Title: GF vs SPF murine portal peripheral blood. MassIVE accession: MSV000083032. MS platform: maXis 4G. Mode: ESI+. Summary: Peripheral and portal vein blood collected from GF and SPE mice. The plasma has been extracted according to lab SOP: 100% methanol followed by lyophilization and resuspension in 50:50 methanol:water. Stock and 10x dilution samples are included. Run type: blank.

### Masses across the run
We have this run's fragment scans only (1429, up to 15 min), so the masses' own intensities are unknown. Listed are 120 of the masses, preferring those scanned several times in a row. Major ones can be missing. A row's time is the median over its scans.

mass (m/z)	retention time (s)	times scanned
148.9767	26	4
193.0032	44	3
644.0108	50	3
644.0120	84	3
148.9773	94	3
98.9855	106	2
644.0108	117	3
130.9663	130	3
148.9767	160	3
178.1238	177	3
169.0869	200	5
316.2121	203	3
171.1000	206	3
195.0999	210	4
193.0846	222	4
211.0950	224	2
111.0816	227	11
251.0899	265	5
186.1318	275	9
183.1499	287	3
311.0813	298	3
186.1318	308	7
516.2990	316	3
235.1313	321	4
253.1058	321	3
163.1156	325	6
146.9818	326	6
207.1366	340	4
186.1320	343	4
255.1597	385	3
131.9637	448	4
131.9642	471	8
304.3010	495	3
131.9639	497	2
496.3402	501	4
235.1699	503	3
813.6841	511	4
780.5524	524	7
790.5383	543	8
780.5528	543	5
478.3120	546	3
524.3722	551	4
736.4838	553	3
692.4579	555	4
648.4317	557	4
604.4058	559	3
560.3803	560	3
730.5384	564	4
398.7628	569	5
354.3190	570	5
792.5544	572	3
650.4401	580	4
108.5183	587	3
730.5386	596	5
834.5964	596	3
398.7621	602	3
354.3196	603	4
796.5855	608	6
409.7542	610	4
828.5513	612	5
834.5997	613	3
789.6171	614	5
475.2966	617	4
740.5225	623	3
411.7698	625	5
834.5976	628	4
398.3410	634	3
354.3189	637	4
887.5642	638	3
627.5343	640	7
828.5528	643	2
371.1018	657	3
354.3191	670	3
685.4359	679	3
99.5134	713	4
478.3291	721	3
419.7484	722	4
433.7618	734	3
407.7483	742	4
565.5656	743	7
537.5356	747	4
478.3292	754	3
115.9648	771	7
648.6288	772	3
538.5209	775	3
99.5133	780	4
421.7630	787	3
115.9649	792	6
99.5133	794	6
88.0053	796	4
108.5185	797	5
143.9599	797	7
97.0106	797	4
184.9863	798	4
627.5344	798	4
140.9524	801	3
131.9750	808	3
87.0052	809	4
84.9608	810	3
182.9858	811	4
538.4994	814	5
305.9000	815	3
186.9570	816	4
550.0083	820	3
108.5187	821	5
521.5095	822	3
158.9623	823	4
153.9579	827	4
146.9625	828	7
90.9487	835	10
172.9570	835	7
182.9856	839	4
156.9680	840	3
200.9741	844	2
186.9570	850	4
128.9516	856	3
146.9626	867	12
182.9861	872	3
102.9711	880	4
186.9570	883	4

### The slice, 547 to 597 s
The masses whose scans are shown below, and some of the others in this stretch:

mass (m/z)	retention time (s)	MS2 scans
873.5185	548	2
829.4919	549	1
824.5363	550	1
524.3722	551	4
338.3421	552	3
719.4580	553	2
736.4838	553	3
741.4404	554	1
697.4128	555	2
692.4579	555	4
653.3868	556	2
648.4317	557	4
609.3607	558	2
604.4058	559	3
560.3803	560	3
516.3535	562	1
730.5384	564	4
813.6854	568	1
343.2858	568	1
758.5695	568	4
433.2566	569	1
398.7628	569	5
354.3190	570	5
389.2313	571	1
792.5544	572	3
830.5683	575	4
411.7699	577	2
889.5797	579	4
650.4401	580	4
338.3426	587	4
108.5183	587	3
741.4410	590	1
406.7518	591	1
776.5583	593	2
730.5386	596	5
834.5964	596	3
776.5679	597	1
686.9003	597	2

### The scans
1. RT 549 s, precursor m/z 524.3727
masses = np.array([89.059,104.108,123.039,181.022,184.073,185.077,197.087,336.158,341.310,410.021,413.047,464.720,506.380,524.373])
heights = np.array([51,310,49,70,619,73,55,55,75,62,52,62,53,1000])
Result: Fragments are those of a lysophosphatidylcholine. Mass fits LPC 18:0, C26H54NO7P, as [M+H]+.
Peaks:
- 104.108: C5H14NO+
- 341.310: C24H39N+•
- 524.373: C26H55NO7P+ (precursor)

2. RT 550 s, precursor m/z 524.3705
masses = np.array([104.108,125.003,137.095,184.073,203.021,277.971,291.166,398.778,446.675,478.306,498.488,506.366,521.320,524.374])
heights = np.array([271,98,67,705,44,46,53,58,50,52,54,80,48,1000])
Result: Level 3: LPC 18:0 | C26H54NO7P | [M+H]+. Branching and the place of the chain on the backbone are not determined.
Peaks:
- 104.108: C5H14NO+
- 506.366: C26H53NO6P+
- 524.374: C26H55NO7P+ (precursor)

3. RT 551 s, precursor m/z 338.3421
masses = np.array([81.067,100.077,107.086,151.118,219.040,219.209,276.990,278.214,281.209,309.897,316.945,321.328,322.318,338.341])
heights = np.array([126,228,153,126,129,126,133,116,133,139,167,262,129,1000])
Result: No confident match or formula.

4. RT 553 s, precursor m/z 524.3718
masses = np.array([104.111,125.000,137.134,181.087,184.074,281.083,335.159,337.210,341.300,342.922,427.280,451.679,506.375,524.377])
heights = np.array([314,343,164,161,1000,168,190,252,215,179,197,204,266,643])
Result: Composition C26H55NO7P+; not identified further.

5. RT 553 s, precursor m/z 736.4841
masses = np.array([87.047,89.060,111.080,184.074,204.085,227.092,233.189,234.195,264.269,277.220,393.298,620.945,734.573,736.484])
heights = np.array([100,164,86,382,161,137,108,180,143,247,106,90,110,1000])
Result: Not annotated.

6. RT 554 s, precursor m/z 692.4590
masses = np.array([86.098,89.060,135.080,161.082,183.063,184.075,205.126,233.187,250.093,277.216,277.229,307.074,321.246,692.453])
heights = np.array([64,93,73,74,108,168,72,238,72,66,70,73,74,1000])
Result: No annotation.

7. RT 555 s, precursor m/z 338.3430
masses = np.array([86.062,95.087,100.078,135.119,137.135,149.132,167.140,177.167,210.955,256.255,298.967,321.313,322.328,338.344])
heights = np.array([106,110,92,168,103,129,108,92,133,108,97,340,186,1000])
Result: Ion formula probably C22H44NO+.

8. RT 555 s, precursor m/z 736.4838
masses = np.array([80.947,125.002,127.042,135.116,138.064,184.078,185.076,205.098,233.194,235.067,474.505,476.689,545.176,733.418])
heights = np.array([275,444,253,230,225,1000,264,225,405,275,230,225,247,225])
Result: Ion formula probably C37H70NO13+. This scan alone may not settle the call. Some main peaks are unassigned, so the spectrum may be mixed.

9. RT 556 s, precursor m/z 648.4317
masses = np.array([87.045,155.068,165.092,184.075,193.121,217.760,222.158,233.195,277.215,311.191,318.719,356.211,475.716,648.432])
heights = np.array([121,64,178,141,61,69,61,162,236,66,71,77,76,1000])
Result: Unknown.

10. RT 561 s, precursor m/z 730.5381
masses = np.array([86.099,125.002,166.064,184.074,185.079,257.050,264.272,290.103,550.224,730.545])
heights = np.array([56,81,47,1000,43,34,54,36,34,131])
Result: [M+H]+ of PC 32:2, C40H76NO8P (rule-based lipid annotation).
Peaks:
- 166.064: C5H13NO3P+
- 184.074: C5H15NO4P+
- 730.545: C40H77NO8P+ (precursor)

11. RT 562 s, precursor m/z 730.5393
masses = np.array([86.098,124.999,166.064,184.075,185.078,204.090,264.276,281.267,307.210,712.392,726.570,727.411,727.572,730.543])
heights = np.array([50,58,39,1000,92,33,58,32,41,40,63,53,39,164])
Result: Fragments are those of a phosphatidylcholine. Mass fits PC 32:2, C40H76NO8P, as [M+H]+.
Peaks:
- 86.098: C5H12N+
- 184.075: C5H15NO4P+
- 730.543: C40H77NO8P+ (precursor)

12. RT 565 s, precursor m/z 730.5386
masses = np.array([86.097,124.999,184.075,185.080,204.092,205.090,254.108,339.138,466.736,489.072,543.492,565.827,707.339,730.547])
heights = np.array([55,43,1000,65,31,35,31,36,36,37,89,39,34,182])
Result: Level 3: PC 32:2 | C40H76NO8P | [M+H]+.
Peaks:
- 86.097: C5H12N+
- 184.075: C5H15NO4P+
- 543.492: C33H68O3P+
- 730.547: C40H77NO8P+ (precursor)

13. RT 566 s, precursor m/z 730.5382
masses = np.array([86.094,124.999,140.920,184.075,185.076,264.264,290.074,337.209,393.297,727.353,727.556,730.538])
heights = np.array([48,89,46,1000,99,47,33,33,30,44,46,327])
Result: Lipid: PC 32:2 (C40H76NO8P, [M+H]+).
Peaks:
- 184.075: C5H15NO4P+
- 730.538: C40H77NO8P+ (precursor)

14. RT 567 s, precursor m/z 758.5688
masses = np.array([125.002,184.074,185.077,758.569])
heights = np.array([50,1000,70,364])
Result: PC 34:2, C42H80NO8P, [M+H]+; phosphatidylcholine by its class-specific fragments.
Peaks:
- 184.074: C5H15NO4P+
- 758.569: C42H81NO8P+ (precursor)

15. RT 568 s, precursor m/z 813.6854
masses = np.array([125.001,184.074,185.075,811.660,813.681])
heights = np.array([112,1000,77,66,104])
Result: [M+H]+ of SM 42:2;O2, C47H93N2O6P (rule-based lipid annotation).
Peaks:
- 125.001: C2H6O4P+
- 184.074: C5H15NO4P+
- 813.681: C47H94N2O6P+ (precursor)

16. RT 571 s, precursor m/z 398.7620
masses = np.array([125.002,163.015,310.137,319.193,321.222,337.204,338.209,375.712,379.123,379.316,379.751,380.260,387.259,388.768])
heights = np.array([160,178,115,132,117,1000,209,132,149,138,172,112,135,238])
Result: Not annotated.

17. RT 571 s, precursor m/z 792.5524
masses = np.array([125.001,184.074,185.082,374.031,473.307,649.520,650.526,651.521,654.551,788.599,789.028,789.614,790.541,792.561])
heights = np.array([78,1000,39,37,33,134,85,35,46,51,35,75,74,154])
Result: Ion formula probably C45H79NO8P+. Class: Glycerophospholipids.
Peaks:
- 125.001: C2H6O4P+
- 184.074: C5H15NO4P+
- 792.561: C45H79NO8P+ (precursor)

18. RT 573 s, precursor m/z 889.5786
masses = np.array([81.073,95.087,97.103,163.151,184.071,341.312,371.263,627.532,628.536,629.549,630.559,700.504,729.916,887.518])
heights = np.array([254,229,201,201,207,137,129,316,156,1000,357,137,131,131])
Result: Probably PI 38:3, C47H85O13P, as [M+H]+.

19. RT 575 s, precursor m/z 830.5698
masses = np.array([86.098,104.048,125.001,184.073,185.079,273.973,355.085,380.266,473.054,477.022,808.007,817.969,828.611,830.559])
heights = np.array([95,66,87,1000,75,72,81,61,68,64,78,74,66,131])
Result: Composition C48H81NO8P+; not identified further. Class: Glycerophospholipids.
Peaks:
- 86.098: C5H12N+
- 125.001: C2H6O4P+

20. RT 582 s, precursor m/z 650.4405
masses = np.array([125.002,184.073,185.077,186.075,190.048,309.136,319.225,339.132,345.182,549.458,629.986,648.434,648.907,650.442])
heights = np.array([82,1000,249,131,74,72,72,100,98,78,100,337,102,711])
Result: Likely formula C33H64NO9P ([M+H]+, ion C33H65NO9P+).
Peaks:
- 184.073: C5H15NO4P+
- 190.048: C3H13NO6P+
- 309.136: C16H21O6+
- 650.442: C33H65NO9P+ (precursor)

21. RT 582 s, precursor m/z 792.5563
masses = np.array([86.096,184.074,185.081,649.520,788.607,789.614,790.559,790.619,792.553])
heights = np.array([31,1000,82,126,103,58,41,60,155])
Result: Composition C45H79NO8P+; not identified further. Class: Glycerophospholipids.
Peaks:
- 184.074: C5H15NO4P+
- 185.081: C9H13O4+
- 792.553: C45H79NO8P+ (precursor)

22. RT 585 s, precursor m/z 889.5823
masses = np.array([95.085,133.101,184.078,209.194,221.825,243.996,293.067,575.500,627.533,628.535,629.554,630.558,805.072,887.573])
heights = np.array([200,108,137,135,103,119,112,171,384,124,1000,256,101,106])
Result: Tentatively the lipid PI 38:3 (C47H85O13P, [M+H]+).
Peaks:
- 293.067: C14H13O7+
- 629.554: C41H73O4+

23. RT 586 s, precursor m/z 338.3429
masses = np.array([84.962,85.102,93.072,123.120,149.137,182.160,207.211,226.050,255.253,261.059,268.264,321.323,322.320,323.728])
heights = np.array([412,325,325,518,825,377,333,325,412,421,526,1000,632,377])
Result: Unknown.

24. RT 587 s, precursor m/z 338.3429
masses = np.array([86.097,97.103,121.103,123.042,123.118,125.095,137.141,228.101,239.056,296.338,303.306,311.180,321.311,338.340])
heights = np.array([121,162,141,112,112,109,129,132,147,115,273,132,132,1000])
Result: No annotation.

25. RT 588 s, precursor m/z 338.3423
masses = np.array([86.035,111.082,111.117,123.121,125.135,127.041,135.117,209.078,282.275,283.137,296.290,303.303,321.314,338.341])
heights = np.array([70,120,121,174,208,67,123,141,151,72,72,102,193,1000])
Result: No annotation.

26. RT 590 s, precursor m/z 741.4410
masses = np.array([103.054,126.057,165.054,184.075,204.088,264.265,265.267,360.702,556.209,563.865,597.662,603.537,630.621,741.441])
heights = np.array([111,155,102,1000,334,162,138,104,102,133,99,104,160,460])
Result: Unknown.

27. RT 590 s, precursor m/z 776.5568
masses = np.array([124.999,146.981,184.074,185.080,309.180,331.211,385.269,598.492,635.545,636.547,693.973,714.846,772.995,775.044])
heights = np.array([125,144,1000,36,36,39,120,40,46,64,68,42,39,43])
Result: Ion formula probably C45H79NO7P+.
Peaks:
- 184.074: C5H15NO4P+
- 635.545: C43H71O3+

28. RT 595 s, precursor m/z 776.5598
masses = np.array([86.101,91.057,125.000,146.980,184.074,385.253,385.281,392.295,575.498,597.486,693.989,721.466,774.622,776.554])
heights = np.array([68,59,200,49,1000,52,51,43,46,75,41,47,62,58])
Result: Ion formula probably C45H79NO7P+.
Peaks:
- 125.000: C2H6O4P+
- 184.074: C5H15NO4P+
- 385.253: C21H38O4P+
- 776.554: C45H79NO7P+ (precursor)

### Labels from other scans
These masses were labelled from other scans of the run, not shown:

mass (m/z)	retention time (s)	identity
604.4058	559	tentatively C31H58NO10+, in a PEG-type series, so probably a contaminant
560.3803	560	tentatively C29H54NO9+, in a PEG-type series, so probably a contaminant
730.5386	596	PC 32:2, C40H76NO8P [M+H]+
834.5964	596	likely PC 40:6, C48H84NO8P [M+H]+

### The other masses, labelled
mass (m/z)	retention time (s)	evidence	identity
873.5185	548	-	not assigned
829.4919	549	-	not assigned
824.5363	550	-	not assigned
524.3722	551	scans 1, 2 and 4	LPC 18:0, C26H54NO7P [M+H]+
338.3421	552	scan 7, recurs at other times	tentatively C22H44NO+ (perhaps background, or a peak's tail)
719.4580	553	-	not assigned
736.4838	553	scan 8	tentatively C37H70NO13+ (the spectrum may be mixed), in a PEG-type series, so probably a contaminant
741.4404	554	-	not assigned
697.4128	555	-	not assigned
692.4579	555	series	likely an ethoxylated polymer, one of a series with steps of C2H4O
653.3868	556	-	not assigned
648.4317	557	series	likely an ethoxylated polymer, one of a series with steps of C2H4O
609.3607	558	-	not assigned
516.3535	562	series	likely an ethoxylated polymer, one of a series with steps of C2H4O
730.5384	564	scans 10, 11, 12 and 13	PC 32:2, C40H76NO8P [M+H]+
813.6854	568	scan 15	SM 42:2;O2, C47H93N2O6P [M+H]+
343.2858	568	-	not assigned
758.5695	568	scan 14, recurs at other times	PC 34:2, C42H80NO8P [M+H]+ (perhaps background, or a peak's tail)
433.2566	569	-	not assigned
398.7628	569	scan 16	not assigned
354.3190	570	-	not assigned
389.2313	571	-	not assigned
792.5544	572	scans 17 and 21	tentatively C45H79NO8P+
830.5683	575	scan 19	C48H81NO8P+
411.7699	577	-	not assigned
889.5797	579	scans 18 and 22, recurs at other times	likely PI 38:3, C47H85O13P [M+H]+ (perhaps background, or a peak's tail)
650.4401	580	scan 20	probably C33H64NO9P [M+H]+
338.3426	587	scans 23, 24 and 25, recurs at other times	not assigned (perhaps background, or a peak's tail)
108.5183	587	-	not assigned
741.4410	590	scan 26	not assigned
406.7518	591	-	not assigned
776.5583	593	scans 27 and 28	tentatively C45H79NO7P+
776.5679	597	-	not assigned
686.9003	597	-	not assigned